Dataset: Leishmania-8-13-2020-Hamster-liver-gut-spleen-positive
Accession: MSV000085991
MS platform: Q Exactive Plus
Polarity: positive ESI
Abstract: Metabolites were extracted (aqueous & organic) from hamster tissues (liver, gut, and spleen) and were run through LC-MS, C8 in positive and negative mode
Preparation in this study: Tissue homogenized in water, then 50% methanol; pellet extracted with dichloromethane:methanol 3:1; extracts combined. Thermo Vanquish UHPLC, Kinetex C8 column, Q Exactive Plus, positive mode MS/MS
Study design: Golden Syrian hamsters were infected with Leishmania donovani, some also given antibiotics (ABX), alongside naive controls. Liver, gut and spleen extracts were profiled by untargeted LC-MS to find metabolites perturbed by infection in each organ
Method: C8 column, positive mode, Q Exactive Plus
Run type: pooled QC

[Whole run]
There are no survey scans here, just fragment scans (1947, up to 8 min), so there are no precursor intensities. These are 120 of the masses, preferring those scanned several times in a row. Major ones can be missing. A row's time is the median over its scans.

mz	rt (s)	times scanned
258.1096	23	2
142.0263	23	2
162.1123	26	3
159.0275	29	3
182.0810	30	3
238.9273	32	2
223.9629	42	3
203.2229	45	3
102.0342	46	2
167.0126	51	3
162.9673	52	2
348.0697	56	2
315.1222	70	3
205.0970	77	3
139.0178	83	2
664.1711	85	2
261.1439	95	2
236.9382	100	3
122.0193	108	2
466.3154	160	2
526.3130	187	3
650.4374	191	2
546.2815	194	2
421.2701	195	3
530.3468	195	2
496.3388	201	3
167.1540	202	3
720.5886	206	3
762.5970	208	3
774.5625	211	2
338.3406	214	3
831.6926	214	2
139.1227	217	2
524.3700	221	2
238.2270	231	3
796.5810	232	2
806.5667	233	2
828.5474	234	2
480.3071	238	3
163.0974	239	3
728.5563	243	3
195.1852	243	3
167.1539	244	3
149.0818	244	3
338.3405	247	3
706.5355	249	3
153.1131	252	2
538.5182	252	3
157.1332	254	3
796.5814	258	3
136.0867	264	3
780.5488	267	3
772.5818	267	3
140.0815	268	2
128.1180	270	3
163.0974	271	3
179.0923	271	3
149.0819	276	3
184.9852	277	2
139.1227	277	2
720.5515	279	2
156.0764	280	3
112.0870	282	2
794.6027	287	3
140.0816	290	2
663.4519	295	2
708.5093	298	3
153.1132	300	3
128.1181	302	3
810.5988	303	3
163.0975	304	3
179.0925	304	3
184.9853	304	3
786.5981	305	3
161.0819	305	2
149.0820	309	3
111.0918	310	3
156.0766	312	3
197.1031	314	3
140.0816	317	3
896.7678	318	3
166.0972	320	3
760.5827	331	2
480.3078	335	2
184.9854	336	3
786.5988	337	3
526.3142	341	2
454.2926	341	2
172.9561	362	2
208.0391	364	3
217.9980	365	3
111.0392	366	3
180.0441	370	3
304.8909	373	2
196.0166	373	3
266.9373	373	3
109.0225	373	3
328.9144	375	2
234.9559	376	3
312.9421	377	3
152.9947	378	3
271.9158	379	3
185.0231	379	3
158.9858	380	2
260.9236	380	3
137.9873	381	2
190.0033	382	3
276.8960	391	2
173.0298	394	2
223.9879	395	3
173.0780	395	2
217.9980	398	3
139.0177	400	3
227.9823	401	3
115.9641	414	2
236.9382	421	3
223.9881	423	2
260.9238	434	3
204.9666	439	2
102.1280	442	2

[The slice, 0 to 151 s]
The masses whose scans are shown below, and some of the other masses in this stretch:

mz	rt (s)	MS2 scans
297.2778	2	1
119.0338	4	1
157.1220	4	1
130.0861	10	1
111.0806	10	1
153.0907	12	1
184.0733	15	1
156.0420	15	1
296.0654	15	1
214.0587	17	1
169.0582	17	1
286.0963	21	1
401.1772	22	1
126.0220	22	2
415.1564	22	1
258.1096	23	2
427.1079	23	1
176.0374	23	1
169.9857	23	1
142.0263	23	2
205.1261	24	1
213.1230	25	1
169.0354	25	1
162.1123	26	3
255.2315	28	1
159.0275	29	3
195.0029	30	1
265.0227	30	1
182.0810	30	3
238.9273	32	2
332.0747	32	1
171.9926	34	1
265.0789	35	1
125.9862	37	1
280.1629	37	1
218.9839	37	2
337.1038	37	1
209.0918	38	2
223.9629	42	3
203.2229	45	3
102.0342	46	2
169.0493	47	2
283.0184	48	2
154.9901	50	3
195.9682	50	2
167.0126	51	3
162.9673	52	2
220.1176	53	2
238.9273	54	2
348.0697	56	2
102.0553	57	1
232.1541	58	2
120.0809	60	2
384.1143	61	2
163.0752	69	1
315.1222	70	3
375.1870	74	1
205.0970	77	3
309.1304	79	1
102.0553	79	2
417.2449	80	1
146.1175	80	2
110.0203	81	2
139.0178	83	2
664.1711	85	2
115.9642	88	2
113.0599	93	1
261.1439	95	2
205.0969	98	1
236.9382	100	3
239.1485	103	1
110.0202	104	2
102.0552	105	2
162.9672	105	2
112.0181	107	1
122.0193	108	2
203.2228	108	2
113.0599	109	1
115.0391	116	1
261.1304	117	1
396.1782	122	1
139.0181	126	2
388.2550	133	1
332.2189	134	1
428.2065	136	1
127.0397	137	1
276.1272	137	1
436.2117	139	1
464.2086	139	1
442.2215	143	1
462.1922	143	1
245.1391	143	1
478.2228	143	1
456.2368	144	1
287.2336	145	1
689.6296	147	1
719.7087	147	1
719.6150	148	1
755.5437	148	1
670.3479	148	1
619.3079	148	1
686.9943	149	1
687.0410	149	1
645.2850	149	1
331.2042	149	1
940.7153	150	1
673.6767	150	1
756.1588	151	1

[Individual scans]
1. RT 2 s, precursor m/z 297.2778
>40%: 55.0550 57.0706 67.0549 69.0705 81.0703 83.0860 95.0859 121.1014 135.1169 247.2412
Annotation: A weak lead: FA 18:1 methyl ester, C19H36O2, [M+H]+. (p = 0.64).
Peak formulas, by exact mass:
- m/z 135.1169 C10H15+
- m/z 121.1014 C9H13+
- m/z 95.0859 C7H11+
- m/z 83.0860 C6H11+
- m/z 81.0703 C6H9+
- m/z 69.0705 C5H9+
- m/z 67.0549 C5H7+
- m/z 57.0706 C4H9+
- m/z 55.0550 C4H7+

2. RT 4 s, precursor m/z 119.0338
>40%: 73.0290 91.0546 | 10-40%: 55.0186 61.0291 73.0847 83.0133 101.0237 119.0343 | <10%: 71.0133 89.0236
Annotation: Ion C4H7O4+, likely [M+H]+ of C4H6O4; structure open. (p = 0.89).
Peak formulas, by exact mass:
- m/z 119.0343 precursor
- m/z 101.0237 C4H5O3+ (H2O lost)
- m/z 89.0236 C3H5O3+ (CH2O lost)
- m/z 83.0133 C4H3O2+ (2 H2O lost)
- m/z 73.0290 C3H5O2+ (CH2O2 lost)
- m/z 71.0133 C3H3O2+ (CH4O2 lost)
- m/z 61.0291 C2H5O2+ (C2H2O2 lost)
- m/z 55.0186 C3H3O+ (CH2O2 + H2O lost)

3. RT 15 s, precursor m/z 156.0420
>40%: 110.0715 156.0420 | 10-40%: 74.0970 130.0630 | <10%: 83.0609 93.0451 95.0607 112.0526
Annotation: Small ions: 93.0451 C5H5N2+. No confident formula. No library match.

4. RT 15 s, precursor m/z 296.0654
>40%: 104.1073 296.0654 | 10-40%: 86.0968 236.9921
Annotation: [M+K]+ of C8H20NO6P, probably Glycero-3-phosphocholine, C[N+](C)(C)CCOP(=O)([O-])OCC(O)CO. (p = 0.87). Class: Glycerophospholipids.
Ranked candidates for C8H20NO6P [M+K]+:
- 87% Glycero-3-phosphocholine, C[N+](C)(C)CCOP(=O)([O-])OCC(O)CO
- 13% none of these
Peak formulas, by exact mass:
- m/z 296.0654 precursor
- m/z 236.9921 C5H11KO6P+ (C3H9N lost)
- m/z 104.1073 C5H14NO+ choline
- m/z 86.0968 C5H12N+

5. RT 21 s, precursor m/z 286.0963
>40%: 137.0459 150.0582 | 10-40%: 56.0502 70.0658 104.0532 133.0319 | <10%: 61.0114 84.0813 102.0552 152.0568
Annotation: Small ions: 102.0552 C4H8NO2+, 84.0813 C5H10N+, 70.0658 C4H8N+, 56.0502 C3H6N+. Possible markers: 70.0658 (proline immonium). No confident formula. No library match.

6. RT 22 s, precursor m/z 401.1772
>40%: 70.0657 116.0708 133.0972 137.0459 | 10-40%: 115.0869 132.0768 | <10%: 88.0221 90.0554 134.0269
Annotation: Small ions: 133.0972 C5H13N2O2+, 116.0708 C5H10NO2+, 115.0869 C5H11N2O+, 90.0554 C3H8NO2+, 70.0657 C4H8N+. Possible markers: 70.0657 (proline immonium). Candidate ion formulas, none certain: C15H25N6O7+ 0.17. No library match.

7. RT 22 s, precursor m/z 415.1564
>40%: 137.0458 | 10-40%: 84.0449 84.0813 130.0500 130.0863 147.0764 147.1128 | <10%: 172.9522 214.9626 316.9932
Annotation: Small ions: 147.1128 C6H15N2O2+, 147.0764 C5H11N2O3+, 130.0500 C5H8NO3+, 84.0813 C5H10N+, 84.0449 C4H6NO+. Possible markers: 84.0813 (lysine or pipecolate immonium). Candidate ion formulas, none certain: C15H23N6O8+ 0.31. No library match.

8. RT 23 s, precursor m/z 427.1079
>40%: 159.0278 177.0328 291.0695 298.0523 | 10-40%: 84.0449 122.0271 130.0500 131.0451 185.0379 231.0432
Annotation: Small ions: 130.0500 C5H8NO3+, 84.0449 C4H6NO+. Possible markers: 84.0449 (glutamate or glutamine fragment). No confident formula. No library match.

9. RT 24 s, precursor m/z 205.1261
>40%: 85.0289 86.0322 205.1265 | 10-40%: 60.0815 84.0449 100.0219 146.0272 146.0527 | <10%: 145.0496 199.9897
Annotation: The ion is C9H18NO4+. The selected precursor is its M+1 isotope peak. (p = 0.96)

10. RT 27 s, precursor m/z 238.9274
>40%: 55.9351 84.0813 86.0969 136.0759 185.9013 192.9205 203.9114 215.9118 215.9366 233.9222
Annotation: Likely inorganic or metal-containing ion. (p = 0.80)

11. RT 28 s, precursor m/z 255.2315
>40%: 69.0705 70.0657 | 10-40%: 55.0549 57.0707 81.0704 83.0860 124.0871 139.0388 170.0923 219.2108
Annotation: Mass differences fit 2 H2O to 219.2108. Small ions: 83.0860 C6H11+, 81.0704 C6H9+, 69.0705 C5H9+, 57.0707 C4H9+, 55.0549 C4H7+. No confident formula. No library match.

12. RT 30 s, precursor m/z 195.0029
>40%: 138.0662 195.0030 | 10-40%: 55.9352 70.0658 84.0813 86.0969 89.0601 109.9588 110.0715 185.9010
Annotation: No confident formula. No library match.

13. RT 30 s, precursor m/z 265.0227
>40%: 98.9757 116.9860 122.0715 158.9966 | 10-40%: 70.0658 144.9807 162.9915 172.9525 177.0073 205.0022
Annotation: Mass differences fit C2H4O2 to 205.0022. Small ions: 70.0658 C4H8N+. Possible markers: 70.0658 (proline immonium). No confident formula. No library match.

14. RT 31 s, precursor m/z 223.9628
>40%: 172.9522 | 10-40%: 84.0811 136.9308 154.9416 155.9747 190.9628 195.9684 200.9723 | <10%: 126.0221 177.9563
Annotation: Likely inorganic or metal-containing ion. (p = 0.80)

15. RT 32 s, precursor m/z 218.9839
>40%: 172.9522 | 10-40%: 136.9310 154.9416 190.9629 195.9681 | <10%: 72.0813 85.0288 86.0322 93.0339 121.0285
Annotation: Likely inorganic or metal-containing ion. (p = 0.80)

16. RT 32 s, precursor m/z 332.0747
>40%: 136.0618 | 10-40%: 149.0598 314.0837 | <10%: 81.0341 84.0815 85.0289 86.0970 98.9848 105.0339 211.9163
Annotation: [M+H]+ of C10H14N5O6P; probably Deoxyadenosine monophosphate, Nc1ncnc2c1ncn2C1CC(O)C(COP(=O)(O)O)O1 or a near isomer. (p = 0.73). Class: Purine nucleotides.
Ranked candidates for C10H14N5O6P [M+H]+:
- 27% Deoxyadenosine monophosphate, Nc1ncnc2c1ncn2C1CC(O)C(COP(=O)(O)O)O1
- 9% Nc1ncnc2c1ncn2C1CC(OP(=O)(O)O)C(CO)O1
- 4% oxetanocin A 4-(dihydrogen phosphate), Nc1ncnc2c1ncn2C1OC(COP(=O)(O)O)C1CO
- 60% none of these
Peak formulas, by exact mass:
- m/z 105.0339 C7H5O+
- m/z 98.9848 H4O4P+
- m/z 86.0970 C5H12N+
- m/z 85.0289 C4H5O2+
- m/z 84.0815 C5H10N+
- m/z 81.0341 C5H5O+

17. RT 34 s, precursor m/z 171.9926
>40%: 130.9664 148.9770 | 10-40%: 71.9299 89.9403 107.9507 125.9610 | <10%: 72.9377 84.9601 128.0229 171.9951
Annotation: Likely inorganic or metal-containing ion. (p = 0.80)

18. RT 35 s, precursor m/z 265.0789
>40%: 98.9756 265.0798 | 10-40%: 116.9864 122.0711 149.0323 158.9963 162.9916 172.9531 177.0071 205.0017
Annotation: The ion is C10H14N2NaO5+. A better scan would help confirm this.

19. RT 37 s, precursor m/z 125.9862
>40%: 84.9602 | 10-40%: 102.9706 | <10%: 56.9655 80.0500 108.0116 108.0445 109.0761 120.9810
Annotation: Likely calcium adduct ion: CaC3H4NO2+. (p = 0.65)

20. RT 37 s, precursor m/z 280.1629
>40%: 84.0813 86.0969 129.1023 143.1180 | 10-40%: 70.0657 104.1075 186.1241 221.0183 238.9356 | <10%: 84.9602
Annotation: Small ions: 104.1075 C5H14NO+, 86.0969 C5H12N+, 84.0813 C5H10N+, 70.0657 C4H8N+. Possible markers: 104.1075 (choline), 86.0969 (leucine or isoleucine immonium), 84.0813 (lysine or pipecolate immonium). No confident formula. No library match.

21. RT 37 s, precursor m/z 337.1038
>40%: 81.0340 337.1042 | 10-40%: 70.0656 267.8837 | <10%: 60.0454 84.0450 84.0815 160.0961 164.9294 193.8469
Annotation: Small ions: 84.0815 C5H10N+, 84.0450 C4H6NO+, 81.0340 C5H5O+, 70.0656 C4H8N+. Possible markers: 70.0656 (proline immonium). No confident formula. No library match.

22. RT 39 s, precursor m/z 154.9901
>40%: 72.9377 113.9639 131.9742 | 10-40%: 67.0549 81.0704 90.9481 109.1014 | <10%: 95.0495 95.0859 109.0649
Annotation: Likely iron adduct ion: FeC4H7N2O+. (p = 0.94)

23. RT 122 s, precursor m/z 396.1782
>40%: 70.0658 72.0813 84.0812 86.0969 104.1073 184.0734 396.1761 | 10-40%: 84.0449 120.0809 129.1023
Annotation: Small ions: 120.0809 C8H10N+, 104.1073 C5H14NO+, 86.0969 C5H12N+, 84.0812 C5H10N+, 84.0449 C4H6NO+, 72.0813 C4H10N+, 70.0658 C4H8N+. Possible markers: 120.0809 (phenylalanine immonium), 104.1073 (choline), 84.0812 (lysine or pipecolate immonium). No confident formula. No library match.

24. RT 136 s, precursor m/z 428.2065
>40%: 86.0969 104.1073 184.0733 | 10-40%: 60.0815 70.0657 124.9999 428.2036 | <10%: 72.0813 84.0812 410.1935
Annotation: Likely the lipid LPC 9:1;O2 (C17H34NO9P, [M+H]+). (p = 0.78).
Peak formulas, by exact mass:
- m/z 428.2036 precursor
- m/z 410.1935 C17H33NO8P+ (H2O lost)
- m/z 184.0733 C5H15NO4P+
- m/z 124.9999 C2H6O4P+
- m/z 104.1073 C5H14NO+
- m/z 86.0969 C5H12N+
- m/z 84.0812 C5H10N+
- m/z 72.0813 C4H10N+
- m/z 70.0657 C4H8N+
- m/z 60.0815 C3H10N+

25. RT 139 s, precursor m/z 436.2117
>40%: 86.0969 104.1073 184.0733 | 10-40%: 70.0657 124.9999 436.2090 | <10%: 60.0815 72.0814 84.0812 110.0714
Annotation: Small ions: 104.1073 C5H14NO+, 86.0969 C5H12N+, 72.0814 C4H10N+, 70.0657 C4H8N+, 60.0815 C3H10N+. Possible markers: 104.1073 (choline), 70.0657 (proline immonium). No confident formula. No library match.

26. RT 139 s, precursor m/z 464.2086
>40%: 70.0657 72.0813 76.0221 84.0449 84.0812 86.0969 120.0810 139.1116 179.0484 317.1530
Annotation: Small ions: 120.0810 C8H10N+, 86.0969 C5H12N+, 84.0812 C5H10N+, 84.0449 C4H6NO+, 72.0813 C4H10N+, 70.0657 C4H8N+. Possible markers: 120.0810 (phenylalanine immonium), 86.0969 (leucine or isoleucine immonium), 84.0812 (lysine or pipecolate immonium). No confident formula. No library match.

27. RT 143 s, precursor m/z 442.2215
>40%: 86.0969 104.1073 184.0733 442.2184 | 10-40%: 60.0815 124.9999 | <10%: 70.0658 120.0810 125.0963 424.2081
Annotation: Ion C18H37NO9P+, likely [M+H]+ of C18H36NO9P; structure open. (p = 0.90). Class: Glycerophospholipids.
Peak formulas, by exact mass:
- m/z 442.2184 precursor
- m/z 184.0733 C5H15NO4P+
- m/z 125.0963 C8H13O+
- m/z 124.9999 C2H6O4P+
- m/z 120.0810 C8H10N+
- m/z 104.1073 C5H14NO+
- m/z 86.0969 C5H12N+
- m/z 70.0658 C4H8N+
- m/z 60.0815 C3H10N+

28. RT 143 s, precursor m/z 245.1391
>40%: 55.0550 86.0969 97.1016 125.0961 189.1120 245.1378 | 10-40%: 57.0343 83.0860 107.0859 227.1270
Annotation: Candidate ion formulas, none certain: C13H17N4O+ 0.52. Top candidate: [M+H]+ of C13H16N4O. If C13H17N4O+: fragment formulas: 125.0961 C8H13O+, 107.0859 C8H11+, 97.1016 C7H13+, 86.0969 C5H12N+, 83.0860 C6H11+, 57.0343 C3H5O+, 55.0550 C4H7+. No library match.

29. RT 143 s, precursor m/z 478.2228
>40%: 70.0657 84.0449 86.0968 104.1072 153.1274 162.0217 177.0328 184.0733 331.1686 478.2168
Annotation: Small ions: 104.1072 C5H14NO+, 86.0968 C5H12N+, 84.0449 C4H6NO+, 70.0657 C4H8N+. Possible markers: 104.1072 (choline), 84.0449 (glutamate or glutamine fragment), 70.0657 (proline immonium). No confident formula. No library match.

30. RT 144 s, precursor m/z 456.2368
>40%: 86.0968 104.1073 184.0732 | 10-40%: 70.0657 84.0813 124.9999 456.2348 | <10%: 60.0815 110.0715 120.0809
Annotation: Ion C19H39NO9P+, likely [M+H]+ of C19H38NO9P; structure open. (p = 0.87). Class: Glycerophospholipids.
Ranked candidates for C19H38NO9P [M+H]+:
- 13% CCOC(=O)CCCCCCCC(=O)OCC(O)COP(=O)([O-])OCC[N+](C)(C)C (in silico)
- 87% none of these
Peak formulas, by exact mass:
- m/z 456.2348 precursor
- m/z 184.0732 C5H15NO4P+
- m/z 124.9999 C2H6O4P+
- m/z 120.0809 C8H10N+
- m/z 104.1073 C5H14NO+
- m/z 86.0968 C5H12N+
- m/z 84.0813 C5H10N+
- m/z 70.0657 C4H8N+
- m/z 60.0815 C3H10N+

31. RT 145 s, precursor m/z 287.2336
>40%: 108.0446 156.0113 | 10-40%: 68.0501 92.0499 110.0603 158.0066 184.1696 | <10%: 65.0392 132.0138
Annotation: Ion formula probably C15H31N2O3+. (p = 0.73).
Peak formulas, by exact mass:
- m/z 184.1696 C11H22NO+
- m/z 110.0603 C6H8NO+
- m/z 108.0446 C6H6NO+
- m/z 92.0499 C6H6N+
- m/z 68.0501 C4H6N+
- m/z 65.0392 C5H5+

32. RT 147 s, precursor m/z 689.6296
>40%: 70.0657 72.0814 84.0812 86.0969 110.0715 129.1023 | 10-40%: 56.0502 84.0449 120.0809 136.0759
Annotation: Small ions: 120.0809 C8H10N+, 110.0715 C5H8N3+, 86.0969 C5H12N+, 84.0812 C5H10N+, 84.0449 C4H6NO+, 72.0814 C4H10N+, 70.0657 C4H8N+, 56.0502 C3H6N+. Possible markers: 120.0809 (phenylalanine immonium), 110.0715 (histidine immonium), 86.0969 (leucine or isoleucine immonium). Candidate ion formulas, none certain: C42H81N4O3+ 0.09. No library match.

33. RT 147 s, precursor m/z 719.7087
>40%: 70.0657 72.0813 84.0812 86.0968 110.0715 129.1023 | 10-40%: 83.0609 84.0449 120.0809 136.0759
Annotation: Small ions: 120.0809 C8H10N+, 110.0715 C5H8N3+, 86.0968 C5H12N+, 84.0812 C5H10N+, 84.0449 C4H6NO+, 83.0609 C4H7N2+, 72.0813 C4H10N+, 70.0657 C4H8N+. Possible markers: 120.0809 (phenylalanine immonium), 110.0715 (histidine immonium), 86.0968 (leucine or isoleucine immonium). No confident formula. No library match.

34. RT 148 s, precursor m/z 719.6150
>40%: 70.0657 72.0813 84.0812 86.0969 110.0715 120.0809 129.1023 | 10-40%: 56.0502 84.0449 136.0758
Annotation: Small ions: 120.0809 C8H10N+, 110.0715 C5H8N3+, 86.0969 C5H12N+, 84.0812 C5H10N+, 84.0449 C4H6NO+, 72.0813 C4H10N+, 70.0657 C4H8N+, 56.0502 C3H6N+. Possible markers: 120.0809 (phenylalanine immonium), 110.0715 (histidine immonium), 86.0969 (leucine or isoleucine immonium). No confident formula. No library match.

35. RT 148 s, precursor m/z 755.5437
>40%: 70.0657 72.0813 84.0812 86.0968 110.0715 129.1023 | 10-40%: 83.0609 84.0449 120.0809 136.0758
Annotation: Small ions: 120.0809 C8H10N+, 110.0715 C5H8N3+, 86.0968 C5H12N+, 84.0812 C5H10N+, 84.0449 C4H6NO+, 83.0609 C4H7N2+, 72.0813 C4H10N+, 70.0657 C4H8N+. Possible markers: 120.0809 (phenylalanine immonium), 110.0715 (histidine immonium), 86.0968 (leucine or isoleucine immonium). No confident formula. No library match.

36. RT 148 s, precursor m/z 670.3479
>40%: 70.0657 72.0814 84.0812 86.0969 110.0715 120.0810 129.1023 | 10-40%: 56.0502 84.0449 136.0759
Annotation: Small ions: 120.0810 C8H10N+, 110.0715 C5H8N3+, 86.0969 C5H12N+, 84.0812 C5H10N+, 84.0449 C4H6NO+, 72.0814 C4H10N+, 70.0657 C4H8N+, 56.0502 C3H6N+. Possible markers: 120.0810 (phenylalanine immonium), 110.0715 (histidine immonium), 86.0969 (leucine or isoleucine immonium). No confident formula. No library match.

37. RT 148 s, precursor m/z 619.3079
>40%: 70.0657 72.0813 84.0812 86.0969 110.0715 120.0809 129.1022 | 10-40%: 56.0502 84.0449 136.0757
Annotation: Ion formula probably C29H43N6O9+. The call may need more than this one scan. (p = 0.61).
Peak formulas, by exact mass:
- m/z 136.0757 C8H10NO+
- m/z 129.1022 C6H13N2O+
- m/z 120.0809 C8H10N+
- m/z 110.0715 C5H8N3+
- m/z 86.0969 C5H12N+
- m/z 84.0812 C5H10N+
- m/z 84.0449 C4H6NO+
- m/z 72.0813 C4H10N+
- m/z 70.0657 C4H8N+
- m/z 56.0502 C3H6N+

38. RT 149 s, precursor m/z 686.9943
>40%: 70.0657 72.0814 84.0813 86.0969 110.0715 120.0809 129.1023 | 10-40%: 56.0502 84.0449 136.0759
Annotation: Small ions: 120.0809 C8H10N+, 110.0715 C5H8N3+, 86.0969 C5H12N+, 84.0813 C5H10N+, 84.0449 C4H6NO+, 72.0814 C4H10N+, 70.0657 C4H8N+, 56.0502 C3H6N+. Possible markers: 120.0809 (phenylalanine immonium), 110.0715 (histidine immonium), 86.0969 (leucine or isoleucine immonium). No confident formula. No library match.

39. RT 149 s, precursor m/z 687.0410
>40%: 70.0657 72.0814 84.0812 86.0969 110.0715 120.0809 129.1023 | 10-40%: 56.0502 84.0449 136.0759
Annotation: Small ions: 120.0809 C8H10N+, 110.0715 C5H8N3+, 86.0969 C5H12N+, 84.0812 C5H10N+, 84.0449 C4H6NO+, 72.0814 C4H10N+, 70.0657 C4H8N+, 56.0502 C3H6N+. Possible markers: 120.0809 (phenylalanine immonium), 110.0715 (histidine immonium), 86.0969 (leucine or isoleucine immonium). No confident formula. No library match.

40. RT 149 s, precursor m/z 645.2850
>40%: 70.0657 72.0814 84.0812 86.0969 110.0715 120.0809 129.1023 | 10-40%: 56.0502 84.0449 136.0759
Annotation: Small ions: 120.0809 C8H10N+, 110.0715 C5H8N3+, 86.0969 C5H12N+, 84.0812 C5H10N+, 84.0449 C4H6NO+, 72.0814 C4H10N+, 70.0657 C4H8N+, 56.0502 C3H6N+. Possible markers: 120.0809 (phenylalanine immonium), 110.0715 (histidine immonium), 86.0969 (leucine or isoleucine immonium). No confident formula. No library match.

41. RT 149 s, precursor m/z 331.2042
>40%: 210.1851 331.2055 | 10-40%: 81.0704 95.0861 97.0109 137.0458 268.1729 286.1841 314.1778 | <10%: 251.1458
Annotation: Ion C16H31N2O3S+, likely [M+H]+ of C16H30N2O3S; structure open. (p = 0.81).
Peak formulas, by exact mass:
- m/z 331.2055 precursor
- m/z 314.1778 C16H28NO3S+ (NH3 lost)
- m/z 286.1841 C15H28NO2S+ (CH3NO lost)
- m/z 268.1729 C15H26NOS+ (CH5NO2 lost)
- m/z 251.1458 C15H23OS+
- m/z 210.1851 C13H24NO+
- m/z 97.0109 C5H5S+
- m/z 95.0861 C7H11+
- m/z 81.0704 C6H9+

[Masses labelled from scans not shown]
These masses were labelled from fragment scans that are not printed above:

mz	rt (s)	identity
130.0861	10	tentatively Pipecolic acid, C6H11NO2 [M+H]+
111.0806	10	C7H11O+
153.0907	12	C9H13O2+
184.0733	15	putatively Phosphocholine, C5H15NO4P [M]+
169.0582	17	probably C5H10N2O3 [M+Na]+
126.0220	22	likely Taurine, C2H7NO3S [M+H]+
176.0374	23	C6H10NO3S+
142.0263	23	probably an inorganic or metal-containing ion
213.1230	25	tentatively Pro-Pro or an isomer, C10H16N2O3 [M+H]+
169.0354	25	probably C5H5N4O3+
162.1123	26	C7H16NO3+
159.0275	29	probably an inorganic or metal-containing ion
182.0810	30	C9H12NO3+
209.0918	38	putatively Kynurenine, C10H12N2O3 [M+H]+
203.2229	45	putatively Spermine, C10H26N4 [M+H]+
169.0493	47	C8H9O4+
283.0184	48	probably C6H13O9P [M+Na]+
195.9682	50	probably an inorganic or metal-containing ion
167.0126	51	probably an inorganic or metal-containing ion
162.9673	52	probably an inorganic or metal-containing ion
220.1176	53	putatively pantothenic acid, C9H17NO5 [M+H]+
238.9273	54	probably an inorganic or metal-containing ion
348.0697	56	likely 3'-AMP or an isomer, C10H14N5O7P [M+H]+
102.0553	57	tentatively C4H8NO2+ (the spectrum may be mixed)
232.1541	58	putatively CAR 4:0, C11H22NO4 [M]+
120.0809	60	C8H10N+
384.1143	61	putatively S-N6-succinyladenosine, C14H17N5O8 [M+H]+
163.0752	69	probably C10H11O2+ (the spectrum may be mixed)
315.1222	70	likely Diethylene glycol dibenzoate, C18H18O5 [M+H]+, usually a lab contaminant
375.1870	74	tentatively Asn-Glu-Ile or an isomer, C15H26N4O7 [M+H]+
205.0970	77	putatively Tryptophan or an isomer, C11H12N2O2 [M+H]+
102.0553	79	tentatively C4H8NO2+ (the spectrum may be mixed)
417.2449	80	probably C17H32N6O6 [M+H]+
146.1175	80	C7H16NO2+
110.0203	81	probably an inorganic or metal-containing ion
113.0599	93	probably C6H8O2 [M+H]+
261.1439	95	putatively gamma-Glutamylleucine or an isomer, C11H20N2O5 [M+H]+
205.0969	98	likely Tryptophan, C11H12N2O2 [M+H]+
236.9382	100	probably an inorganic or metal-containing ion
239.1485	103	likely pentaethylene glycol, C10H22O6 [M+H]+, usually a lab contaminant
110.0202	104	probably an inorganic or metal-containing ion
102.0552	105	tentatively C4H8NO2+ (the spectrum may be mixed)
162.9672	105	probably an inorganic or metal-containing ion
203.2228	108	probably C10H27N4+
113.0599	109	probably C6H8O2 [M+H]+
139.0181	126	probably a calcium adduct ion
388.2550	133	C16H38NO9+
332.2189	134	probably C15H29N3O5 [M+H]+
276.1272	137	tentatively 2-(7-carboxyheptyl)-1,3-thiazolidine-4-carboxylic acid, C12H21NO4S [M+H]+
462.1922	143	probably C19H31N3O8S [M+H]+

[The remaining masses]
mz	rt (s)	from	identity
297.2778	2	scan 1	tentatively FA 18:1 methyl ester, C19H36O2 [M+H]+
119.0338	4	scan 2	probably C4H6O4 [M+H]+
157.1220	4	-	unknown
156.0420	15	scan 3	unknown
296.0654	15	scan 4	likely Glycero-3-phosphocholine, C8H20NO6P [M+K]+
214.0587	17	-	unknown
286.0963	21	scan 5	unknown
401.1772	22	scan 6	unknown
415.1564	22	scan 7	unknown
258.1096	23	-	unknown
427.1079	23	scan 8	unknown
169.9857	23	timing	probably [M+2Na-H]+ of the molecule that gives 126.0220 (likely Taurine)
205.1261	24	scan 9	perhaps an isotope peak of C9H18NO4+
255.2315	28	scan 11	unknown
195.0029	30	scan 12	unknown
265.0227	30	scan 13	unknown
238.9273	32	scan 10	probably an inorganic or metal-containing ion
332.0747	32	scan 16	likely Deoxyadenosine monophosphate or an isomer, C10H14N5O6P [M+H]+
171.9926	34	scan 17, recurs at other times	probably an inorganic or metal-containing ion (perhaps background, or a peak's tail)
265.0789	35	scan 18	probably C10H14N2NaO5+
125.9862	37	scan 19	probably a calcium adduct ion
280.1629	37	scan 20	unknown
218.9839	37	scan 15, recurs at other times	probably an inorganic or metal-containing ion (perhaps background, or a peak's tail)
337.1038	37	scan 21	unknown
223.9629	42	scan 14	probably an inorganic or metal-containing ion
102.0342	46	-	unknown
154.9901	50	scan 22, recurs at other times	probably an iron adduct ion (perhaps background, or a peak's tail)
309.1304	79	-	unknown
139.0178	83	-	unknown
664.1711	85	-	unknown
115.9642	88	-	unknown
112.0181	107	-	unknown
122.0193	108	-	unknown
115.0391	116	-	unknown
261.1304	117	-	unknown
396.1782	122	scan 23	unknown
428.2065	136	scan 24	likely LPC 9:1;O2, C17H34NO9P [M+H]+
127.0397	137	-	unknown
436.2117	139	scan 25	unknown
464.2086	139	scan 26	unknown
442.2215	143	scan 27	probably C18H36NO9P [M+H]+
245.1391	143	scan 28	unknown
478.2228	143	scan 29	unknown
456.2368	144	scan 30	probably C19H38NO9P [M+H]+
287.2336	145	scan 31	tentatively C15H31N2O3+
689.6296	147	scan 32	unknown
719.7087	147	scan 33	unknown
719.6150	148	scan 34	unknown
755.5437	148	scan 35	unknown
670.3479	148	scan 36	unknown
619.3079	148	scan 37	tentatively C29H43N6O9+
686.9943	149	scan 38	unknown
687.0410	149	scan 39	unknown
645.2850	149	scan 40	unknown
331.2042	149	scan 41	probably C16H30N2O3S [M+H]+
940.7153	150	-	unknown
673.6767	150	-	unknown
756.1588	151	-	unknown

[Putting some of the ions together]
- At 22 s, 2 masses probably come from one molecule, likely Taurine (C2H7NO3S): 126.0220 [M+H]+ and 169.9857 [M+2Na-H]+.